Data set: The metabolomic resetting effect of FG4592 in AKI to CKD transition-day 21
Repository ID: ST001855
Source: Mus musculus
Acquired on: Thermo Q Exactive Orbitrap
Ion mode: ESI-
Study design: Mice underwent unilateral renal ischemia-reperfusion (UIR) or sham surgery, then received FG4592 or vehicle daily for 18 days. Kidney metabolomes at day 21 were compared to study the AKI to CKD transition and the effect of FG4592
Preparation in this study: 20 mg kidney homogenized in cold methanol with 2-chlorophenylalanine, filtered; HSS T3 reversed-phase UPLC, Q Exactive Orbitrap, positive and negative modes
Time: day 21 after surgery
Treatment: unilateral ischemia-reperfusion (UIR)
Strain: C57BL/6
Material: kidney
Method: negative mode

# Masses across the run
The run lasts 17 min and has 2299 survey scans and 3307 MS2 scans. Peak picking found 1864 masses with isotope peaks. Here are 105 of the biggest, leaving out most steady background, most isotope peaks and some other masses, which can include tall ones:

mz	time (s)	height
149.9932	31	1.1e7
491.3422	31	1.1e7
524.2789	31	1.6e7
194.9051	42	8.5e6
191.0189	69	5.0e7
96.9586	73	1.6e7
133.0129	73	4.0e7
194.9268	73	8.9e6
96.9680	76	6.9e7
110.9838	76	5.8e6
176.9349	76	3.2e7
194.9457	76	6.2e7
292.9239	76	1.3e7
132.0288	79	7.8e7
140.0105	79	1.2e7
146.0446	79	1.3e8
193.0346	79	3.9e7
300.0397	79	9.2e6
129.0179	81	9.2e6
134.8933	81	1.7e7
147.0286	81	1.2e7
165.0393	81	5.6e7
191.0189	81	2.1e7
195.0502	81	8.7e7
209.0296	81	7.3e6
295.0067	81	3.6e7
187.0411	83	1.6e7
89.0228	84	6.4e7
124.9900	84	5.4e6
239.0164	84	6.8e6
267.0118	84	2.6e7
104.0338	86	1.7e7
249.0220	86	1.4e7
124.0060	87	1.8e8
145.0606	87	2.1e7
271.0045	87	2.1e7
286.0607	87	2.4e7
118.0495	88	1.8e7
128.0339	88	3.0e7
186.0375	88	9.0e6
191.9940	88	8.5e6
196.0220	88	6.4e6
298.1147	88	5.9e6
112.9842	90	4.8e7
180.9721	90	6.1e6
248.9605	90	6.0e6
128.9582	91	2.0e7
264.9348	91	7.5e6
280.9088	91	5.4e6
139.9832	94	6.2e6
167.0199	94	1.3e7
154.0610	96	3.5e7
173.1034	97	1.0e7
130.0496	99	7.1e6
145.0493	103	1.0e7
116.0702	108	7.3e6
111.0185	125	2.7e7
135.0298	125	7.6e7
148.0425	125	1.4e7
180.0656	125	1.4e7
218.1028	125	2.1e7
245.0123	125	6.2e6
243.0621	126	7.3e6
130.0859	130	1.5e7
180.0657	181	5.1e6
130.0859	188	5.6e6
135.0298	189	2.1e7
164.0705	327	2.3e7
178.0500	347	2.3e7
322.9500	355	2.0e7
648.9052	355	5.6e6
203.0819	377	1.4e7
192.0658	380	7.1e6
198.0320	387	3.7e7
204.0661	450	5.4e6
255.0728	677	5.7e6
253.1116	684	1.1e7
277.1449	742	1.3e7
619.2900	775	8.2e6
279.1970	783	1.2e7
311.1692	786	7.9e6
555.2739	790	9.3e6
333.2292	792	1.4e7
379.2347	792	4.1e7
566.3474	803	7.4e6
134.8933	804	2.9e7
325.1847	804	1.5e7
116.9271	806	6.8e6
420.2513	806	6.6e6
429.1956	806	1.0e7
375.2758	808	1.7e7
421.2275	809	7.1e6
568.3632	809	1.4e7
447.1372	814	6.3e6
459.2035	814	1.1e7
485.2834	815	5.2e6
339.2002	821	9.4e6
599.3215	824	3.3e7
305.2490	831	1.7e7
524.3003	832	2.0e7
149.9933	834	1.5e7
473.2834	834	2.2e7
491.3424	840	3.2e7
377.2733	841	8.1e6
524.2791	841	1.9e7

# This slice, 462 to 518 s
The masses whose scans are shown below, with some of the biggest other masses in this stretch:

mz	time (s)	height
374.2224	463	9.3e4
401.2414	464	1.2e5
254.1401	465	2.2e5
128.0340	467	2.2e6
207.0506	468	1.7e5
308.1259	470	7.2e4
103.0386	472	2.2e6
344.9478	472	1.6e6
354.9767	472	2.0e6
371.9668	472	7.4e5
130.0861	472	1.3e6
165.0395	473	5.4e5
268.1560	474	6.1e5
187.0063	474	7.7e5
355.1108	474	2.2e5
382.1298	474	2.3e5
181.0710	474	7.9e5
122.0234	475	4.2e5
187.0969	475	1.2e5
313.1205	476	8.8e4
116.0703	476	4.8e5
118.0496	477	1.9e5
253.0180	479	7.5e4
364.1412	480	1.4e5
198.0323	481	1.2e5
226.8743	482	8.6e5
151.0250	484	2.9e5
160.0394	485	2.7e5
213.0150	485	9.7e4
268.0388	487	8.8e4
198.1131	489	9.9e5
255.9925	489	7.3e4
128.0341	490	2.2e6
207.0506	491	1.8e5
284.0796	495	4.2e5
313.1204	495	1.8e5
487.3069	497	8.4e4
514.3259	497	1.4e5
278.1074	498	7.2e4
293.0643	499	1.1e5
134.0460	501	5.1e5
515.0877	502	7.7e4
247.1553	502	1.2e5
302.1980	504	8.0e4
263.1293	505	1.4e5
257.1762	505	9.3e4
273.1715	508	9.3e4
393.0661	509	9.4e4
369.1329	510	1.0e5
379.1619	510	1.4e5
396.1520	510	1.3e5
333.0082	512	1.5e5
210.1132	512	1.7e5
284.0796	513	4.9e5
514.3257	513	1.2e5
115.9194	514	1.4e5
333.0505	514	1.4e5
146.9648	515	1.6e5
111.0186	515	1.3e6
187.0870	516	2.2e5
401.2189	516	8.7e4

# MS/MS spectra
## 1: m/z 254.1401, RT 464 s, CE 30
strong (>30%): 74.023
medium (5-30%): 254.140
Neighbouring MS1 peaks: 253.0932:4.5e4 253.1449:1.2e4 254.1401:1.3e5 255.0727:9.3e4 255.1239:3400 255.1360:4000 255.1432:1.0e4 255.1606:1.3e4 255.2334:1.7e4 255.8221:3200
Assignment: Low-mass fragments fit 74.023 C2H4NO2-. Tentative formulas, best first: C13H20NO4- 0.50.

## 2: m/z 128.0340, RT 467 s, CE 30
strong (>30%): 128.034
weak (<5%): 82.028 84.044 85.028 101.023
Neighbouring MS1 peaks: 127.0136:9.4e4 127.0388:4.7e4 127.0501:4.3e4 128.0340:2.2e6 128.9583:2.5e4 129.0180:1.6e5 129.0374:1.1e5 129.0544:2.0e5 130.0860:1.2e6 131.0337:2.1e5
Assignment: Composition C5H6NO3-; not identified further.
Fragment ions: 82.028 C4H4NO- (CH2O2 lost) | 84.044 C4H6NO- (CO2 lost) | 85.028 C4H5O2- (HNCO lost) | 101.023 C4H5O3- (HCN lost) | 128.034 precursor

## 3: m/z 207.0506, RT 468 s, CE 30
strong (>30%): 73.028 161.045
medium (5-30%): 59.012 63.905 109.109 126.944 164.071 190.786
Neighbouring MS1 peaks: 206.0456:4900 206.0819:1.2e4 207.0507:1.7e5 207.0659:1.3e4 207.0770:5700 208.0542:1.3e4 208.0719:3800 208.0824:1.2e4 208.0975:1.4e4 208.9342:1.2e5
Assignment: Composition C7H11O7-; not identified further.
Fragment ions: 59.012 C2H3O2- | 73.028 C3H5O2- | 161.045 C6H9O5- (CH2O2 lost)

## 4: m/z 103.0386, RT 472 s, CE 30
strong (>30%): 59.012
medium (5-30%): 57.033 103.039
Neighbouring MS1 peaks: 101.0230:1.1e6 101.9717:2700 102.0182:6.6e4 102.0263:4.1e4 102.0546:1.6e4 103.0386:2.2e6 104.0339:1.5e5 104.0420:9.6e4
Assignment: Composition C4H7O3-; not identified further.
Fragment ions: 57.033 C3H5O- (CH2O2 lost) | 59.012 C2H3O2- (C2H4O lost) | 103.039 precursor

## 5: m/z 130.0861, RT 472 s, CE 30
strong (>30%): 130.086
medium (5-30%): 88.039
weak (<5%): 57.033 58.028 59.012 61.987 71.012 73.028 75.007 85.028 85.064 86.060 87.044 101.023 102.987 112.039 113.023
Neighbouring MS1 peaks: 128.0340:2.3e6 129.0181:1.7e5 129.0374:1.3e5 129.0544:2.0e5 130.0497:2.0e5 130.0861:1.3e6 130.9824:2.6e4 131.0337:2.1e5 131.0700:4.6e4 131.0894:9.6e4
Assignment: Composition C6H12NO2-; not identified further. Likely class: Carboxylic acids and derivatives.
Fragment ions: 57.033 C3H5O- (C3H7NO lost) | 58.028 C2H4NO- (C4H8O lost) | 59.012 C2H3O2- (C4H9N lost) | 71.012 C3H3O2- (C3H9N lost) | 73.028 C3H5O2- (C3H7N lost) | 85.028 C4H5O2- (C2H7N lost) | 85.064 C5H9O- (CH3NO lost) | 86.060 C4H8NO- (C2H4O lost) | 87.044 C4H7O2- (C2H5N lost) | 88.039 C3H6NO2- (C3H6 lost) | 130.086 precursor

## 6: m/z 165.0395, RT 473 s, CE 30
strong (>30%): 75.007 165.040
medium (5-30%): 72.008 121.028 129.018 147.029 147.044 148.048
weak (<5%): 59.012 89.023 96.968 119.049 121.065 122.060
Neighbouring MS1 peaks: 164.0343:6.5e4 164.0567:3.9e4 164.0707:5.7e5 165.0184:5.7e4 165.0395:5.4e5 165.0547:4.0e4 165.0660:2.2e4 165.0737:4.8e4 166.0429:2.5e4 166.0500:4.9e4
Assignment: Composition C5H9O6-; not identified further. Likely class: Organooxygen compounds.
Fragment ions: 59.012 C2H3O2- | 75.007 C2H3O3- (C3H6O3 lost) | 89.023 C3H5O3- (C2H4O3 lost) | 129.018 C5H5O4- (2 H2O lost) | 147.029 C5H7O5- (H2O lost) | 165.040 precursor

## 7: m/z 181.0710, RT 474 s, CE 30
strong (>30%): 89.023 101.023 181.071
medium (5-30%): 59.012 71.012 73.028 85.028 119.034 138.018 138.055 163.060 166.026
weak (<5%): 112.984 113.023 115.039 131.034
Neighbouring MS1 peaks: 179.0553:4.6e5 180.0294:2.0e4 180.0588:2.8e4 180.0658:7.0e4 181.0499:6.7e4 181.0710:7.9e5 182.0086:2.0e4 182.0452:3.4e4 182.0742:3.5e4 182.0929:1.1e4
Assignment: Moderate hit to Mannitol, OCC(O)C(O)C(O)C(O)CO; C6H14O6 as [M-H]-. The formula is firmer than the structure. Belongs to Organooxygen compounds.
Fragment ions: 59.012 C2H3O2- | 71.012 C3H3O2- | 73.028 C3H5O2- | 85.028 C4H5O2- | 89.023 C3H5O3- (C3H8O3 lost) | 101.023 C4H5O3- | 113.023 C5H5O3- | 115.039 C5H7O3- | 119.034 C4H7O4- (C2H6O2 lost) | 131.034 C5H7O4- | 163.060 C6H11O5- (H2O lost) | 181.071 precursor

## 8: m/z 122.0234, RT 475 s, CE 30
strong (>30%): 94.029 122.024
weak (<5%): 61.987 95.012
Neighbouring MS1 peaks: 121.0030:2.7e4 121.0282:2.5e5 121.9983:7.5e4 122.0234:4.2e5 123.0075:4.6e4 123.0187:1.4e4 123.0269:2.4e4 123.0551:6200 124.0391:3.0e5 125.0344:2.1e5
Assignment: Ion C6H4NO2-, likely [M-H]- of C6H5NO2; structure open.
Fragment ions: 94.029 C5H4NO- (CO lost) | 95.012 C5H3O2- (HCN lost) | 122.024 precursor

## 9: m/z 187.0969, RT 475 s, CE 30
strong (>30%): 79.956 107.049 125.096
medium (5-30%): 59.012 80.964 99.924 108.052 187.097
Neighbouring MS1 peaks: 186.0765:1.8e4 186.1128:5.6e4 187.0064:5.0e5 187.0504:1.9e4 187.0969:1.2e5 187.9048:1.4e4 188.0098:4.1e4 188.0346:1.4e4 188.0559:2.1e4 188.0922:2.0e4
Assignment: Ion C9H15O4-, likely [M-H]- of C9H16O4; structure open.
Chance of each structure for C9H16O4 [M-H]-: 3,4-dimethylheptanedioic acid, CC(CCC(=O)O)C(C)CC(=O)O: 9% | Azelaic acid, O=C(O)CCCCCCCC(=O)O: 5% | not listed: 86%
Fragment ions: 59.012 C2H3O2- | 107.049 C7H7O- | 125.096 C8H13O- (CH2O3 lost) | 187.097 precursor

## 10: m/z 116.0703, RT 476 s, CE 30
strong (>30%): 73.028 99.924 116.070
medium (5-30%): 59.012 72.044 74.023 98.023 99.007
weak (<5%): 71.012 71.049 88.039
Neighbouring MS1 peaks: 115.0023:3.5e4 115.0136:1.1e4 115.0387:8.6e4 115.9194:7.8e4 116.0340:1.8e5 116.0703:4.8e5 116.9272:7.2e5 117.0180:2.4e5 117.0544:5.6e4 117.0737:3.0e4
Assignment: Ion C5H10NO2-, likely [M-H]- of C5H11NO2; structure open. Likely class: Carboxylic acids and derivatives.
Chance of each structure for C5H11NO2 [M-H]-: VALINE, CC(C)C(N)C(=O)O: 10% | not listed: 90%
Fragment ions: 59.012 C2H3O2- (C3H7N lost) | 71.012 C3H3O2- (C2H7N lost) | 71.049 C4H7O- (CH3NO lost) | 72.044 C3H6NO- (C2H4O lost) | 73.028 C3H5O2- (C2H5N lost) | 74.023 C2H4NO2- (C3H6 lost) | 88.039 C3H6NO2- (C2H4 lost) | 116.070 precursor

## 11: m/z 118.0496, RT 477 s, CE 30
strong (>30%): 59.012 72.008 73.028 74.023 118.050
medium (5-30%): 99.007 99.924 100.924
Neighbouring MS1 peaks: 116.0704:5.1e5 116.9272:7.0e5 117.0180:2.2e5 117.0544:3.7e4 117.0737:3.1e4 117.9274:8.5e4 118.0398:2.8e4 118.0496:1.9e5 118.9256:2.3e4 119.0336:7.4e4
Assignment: Ion C4H8NO3-, likely [M-H]- of C4H9NO3; structure open.
Chance of each structure for C4H9NO3 [M-H]-: threonine, CC(O)C(N)C(=O)O: 45% | O-methylserine, COCC(N)C(=O)O: 15% | 1-nitrosobutane-2,3-diol, CC(O)C(O)CN=O: 3% | not listed: 37%
Fragment ions: 59.012 C2H3O2- (C2H5NO lost) | 72.008 C2H2NO2- (C2H6O lost) | 73.028 C3H5O2- (CH3NO lost) | 74.023 C2H4NO2- (C2H4O lost) | 118.050 precursor

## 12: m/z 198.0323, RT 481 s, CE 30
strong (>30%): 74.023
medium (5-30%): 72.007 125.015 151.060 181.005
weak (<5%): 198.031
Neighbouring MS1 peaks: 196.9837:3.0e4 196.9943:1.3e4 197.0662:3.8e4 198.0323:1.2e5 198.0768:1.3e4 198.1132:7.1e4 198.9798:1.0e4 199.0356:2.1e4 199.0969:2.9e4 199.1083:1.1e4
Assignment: Composition C9H9ClNO2-; not identified further. Likely class: Carboxylic acids and derivatives.
Fragment ions: 72.007 C2H2NO2- | 74.023 C2H4NO2- | 125.015 C7H6Cl- (C2H3NO2 lost) | 181.005 C9H6ClO2- (NH3 lost) | 198.031 precursor

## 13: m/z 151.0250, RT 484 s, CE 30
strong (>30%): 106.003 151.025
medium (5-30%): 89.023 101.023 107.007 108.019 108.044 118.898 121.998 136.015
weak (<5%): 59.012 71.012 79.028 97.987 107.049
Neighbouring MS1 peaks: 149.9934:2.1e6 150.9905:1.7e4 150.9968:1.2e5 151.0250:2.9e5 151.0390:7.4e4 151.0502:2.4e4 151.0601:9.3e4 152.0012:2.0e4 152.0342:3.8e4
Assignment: Neutral losses: HNCO to 108.019, CH3NO to 106.003. Tentative formulas, best first: C5H3N4O2- 0.90. Assuming C5H3N4O2-: assigned ions: 121.998 C4N3O2-, 108.019 C4H2N3O-, 106.003 C4N3O-, 79.028 C4H3N2-. The spectrum may be mixed.

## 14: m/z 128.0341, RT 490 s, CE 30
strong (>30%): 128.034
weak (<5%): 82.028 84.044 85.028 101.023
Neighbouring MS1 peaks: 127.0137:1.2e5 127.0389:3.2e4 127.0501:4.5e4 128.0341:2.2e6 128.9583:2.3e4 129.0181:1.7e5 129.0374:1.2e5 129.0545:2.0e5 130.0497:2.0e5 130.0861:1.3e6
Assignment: Composition C5H6NO3-; not identified further.
Fragment ions: 82.028 C4H4NO- (CH2O2 lost) | 84.044 C4H6NO- (CO2 lost) | 85.028 C4H5O2- (HNCO lost) | 101.023 C4H5O3- (HCN lost) | 128.034 precursor

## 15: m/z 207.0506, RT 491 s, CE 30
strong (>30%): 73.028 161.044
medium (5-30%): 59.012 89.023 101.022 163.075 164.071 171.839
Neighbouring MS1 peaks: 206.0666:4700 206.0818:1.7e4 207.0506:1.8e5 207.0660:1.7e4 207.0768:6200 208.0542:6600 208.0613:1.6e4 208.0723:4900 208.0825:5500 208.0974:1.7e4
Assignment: Composition C7H11O7-; not identified further.
Fragment ions: 59.012 C2H3O2- | 73.028 C3H5O2- | 89.023 C3H5O3- | 161.044 C6H9O5- (CH2O2 lost)

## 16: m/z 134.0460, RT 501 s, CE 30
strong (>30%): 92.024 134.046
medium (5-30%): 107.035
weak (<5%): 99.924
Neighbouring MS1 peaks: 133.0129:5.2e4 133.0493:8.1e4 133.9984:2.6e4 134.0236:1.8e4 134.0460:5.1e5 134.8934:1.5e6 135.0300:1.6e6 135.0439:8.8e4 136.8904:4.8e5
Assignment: Composition C5H4N5-; not identified further.
Fragment ions: 92.024 C4H2N3- (CH2N2 lost) | 107.035 C4H3N4- (HCN lost) | 134.046 precursor

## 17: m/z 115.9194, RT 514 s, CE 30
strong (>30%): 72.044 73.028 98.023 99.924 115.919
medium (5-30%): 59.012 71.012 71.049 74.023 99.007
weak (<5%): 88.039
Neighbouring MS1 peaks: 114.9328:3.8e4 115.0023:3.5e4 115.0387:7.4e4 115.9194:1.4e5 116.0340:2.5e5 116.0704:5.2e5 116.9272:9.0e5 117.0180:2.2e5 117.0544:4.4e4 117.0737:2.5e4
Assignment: Unknown. The spectrum may be mixed.

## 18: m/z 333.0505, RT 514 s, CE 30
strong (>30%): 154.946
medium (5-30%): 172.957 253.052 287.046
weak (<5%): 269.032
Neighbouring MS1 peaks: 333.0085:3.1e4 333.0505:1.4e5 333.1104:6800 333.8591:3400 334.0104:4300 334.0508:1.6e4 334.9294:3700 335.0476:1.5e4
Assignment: Reads as inorganic or metal-containing ion.

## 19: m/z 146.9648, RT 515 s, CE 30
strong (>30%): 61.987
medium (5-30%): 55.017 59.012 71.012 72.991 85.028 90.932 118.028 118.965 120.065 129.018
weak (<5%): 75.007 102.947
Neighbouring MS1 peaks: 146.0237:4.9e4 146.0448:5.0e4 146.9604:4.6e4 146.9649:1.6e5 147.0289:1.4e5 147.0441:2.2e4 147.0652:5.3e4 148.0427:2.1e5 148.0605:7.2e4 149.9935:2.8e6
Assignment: No confident match or formula. The spectrum may be mixed.

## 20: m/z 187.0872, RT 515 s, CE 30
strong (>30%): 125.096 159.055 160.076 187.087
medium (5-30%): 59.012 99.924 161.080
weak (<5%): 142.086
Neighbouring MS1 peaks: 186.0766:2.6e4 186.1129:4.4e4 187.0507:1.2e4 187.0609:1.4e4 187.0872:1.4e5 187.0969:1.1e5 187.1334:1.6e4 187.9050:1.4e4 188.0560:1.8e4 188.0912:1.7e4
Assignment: Best ion formula, uncertain: C11H11N2O-. The spectrum may be mixed.
Fragment ions: 159.055 C9H7N2O- (C2H4 lost) | 160.076 C10H10NO- (HCN lost) | 187.087 precursor

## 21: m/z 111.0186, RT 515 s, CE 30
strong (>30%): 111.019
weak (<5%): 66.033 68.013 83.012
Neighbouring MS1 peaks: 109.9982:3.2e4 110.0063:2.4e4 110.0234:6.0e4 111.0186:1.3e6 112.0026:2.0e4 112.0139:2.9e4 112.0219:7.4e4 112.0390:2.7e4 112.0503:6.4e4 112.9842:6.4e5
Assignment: Best ion formula, uncertain: C4H3N2O2-.

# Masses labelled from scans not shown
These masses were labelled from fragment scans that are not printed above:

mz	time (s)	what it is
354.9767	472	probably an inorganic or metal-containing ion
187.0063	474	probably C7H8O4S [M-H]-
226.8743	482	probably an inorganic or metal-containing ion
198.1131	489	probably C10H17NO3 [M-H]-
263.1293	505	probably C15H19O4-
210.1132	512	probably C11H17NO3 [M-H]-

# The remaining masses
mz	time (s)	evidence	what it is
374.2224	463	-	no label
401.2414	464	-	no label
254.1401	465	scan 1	no label
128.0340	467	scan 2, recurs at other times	C5H6NO3- (perhaps background, or a peak's tail)
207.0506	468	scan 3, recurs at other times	C7H11O7- (perhaps background, or a peak's tail)
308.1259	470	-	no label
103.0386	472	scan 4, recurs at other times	C4H7O3- (perhaps background, or a peak's tail)
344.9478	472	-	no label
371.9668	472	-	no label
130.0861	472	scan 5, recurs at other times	C6H12NO2- (perhaps background, or a peak's tail)
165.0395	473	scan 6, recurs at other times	C5H9O6- (perhaps background, or a peak's tail)
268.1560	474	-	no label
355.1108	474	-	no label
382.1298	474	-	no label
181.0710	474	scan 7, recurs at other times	tentatively Mannitol or an isomer, C6H14O6 [M-H]- (perhaps background, or a peak's tail)
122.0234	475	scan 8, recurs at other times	probably C6H5NO2 [M-H]- (perhaps background, or a peak's tail)
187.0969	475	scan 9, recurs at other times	probably C9H16O4 [M-H]- (perhaps background, or a peak's tail)
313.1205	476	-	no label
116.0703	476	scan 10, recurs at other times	probably C5H11NO2 [M-H]- (perhaps background, or a peak's tail)
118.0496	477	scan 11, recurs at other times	probably C4H9NO3 [M-H]- (perhaps background, or a peak's tail)
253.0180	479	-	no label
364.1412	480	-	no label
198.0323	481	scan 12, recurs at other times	C9H9ClNO2- (perhaps background, or a peak's tail)
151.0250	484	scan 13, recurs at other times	no label (perhaps background, or a peak's tail)
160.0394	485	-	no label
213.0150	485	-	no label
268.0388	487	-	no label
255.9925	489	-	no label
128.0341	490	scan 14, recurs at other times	C5H6NO3- (perhaps background, or a peak's tail)
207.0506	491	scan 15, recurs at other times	C7H11O7- (perhaps background, or a peak's tail)
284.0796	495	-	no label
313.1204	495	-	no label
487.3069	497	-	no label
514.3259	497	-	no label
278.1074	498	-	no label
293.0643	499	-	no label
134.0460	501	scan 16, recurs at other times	C5H4N5- (perhaps background, or a peak's tail)
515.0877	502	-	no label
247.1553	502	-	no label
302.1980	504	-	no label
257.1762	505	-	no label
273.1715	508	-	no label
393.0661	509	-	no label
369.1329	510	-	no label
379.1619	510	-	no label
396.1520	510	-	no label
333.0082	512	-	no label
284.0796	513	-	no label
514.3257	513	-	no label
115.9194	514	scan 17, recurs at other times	no label (perhaps background, or a peak's tail)
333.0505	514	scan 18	probably an inorganic or metal-containing ion
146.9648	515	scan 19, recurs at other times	no label (perhaps background, or a peak's tail)
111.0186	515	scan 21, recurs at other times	tentatively C4H3N2O2- (perhaps background, or a peak's tail)
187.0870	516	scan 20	tentatively C11H11N2O- (the spectrum may be mixed)
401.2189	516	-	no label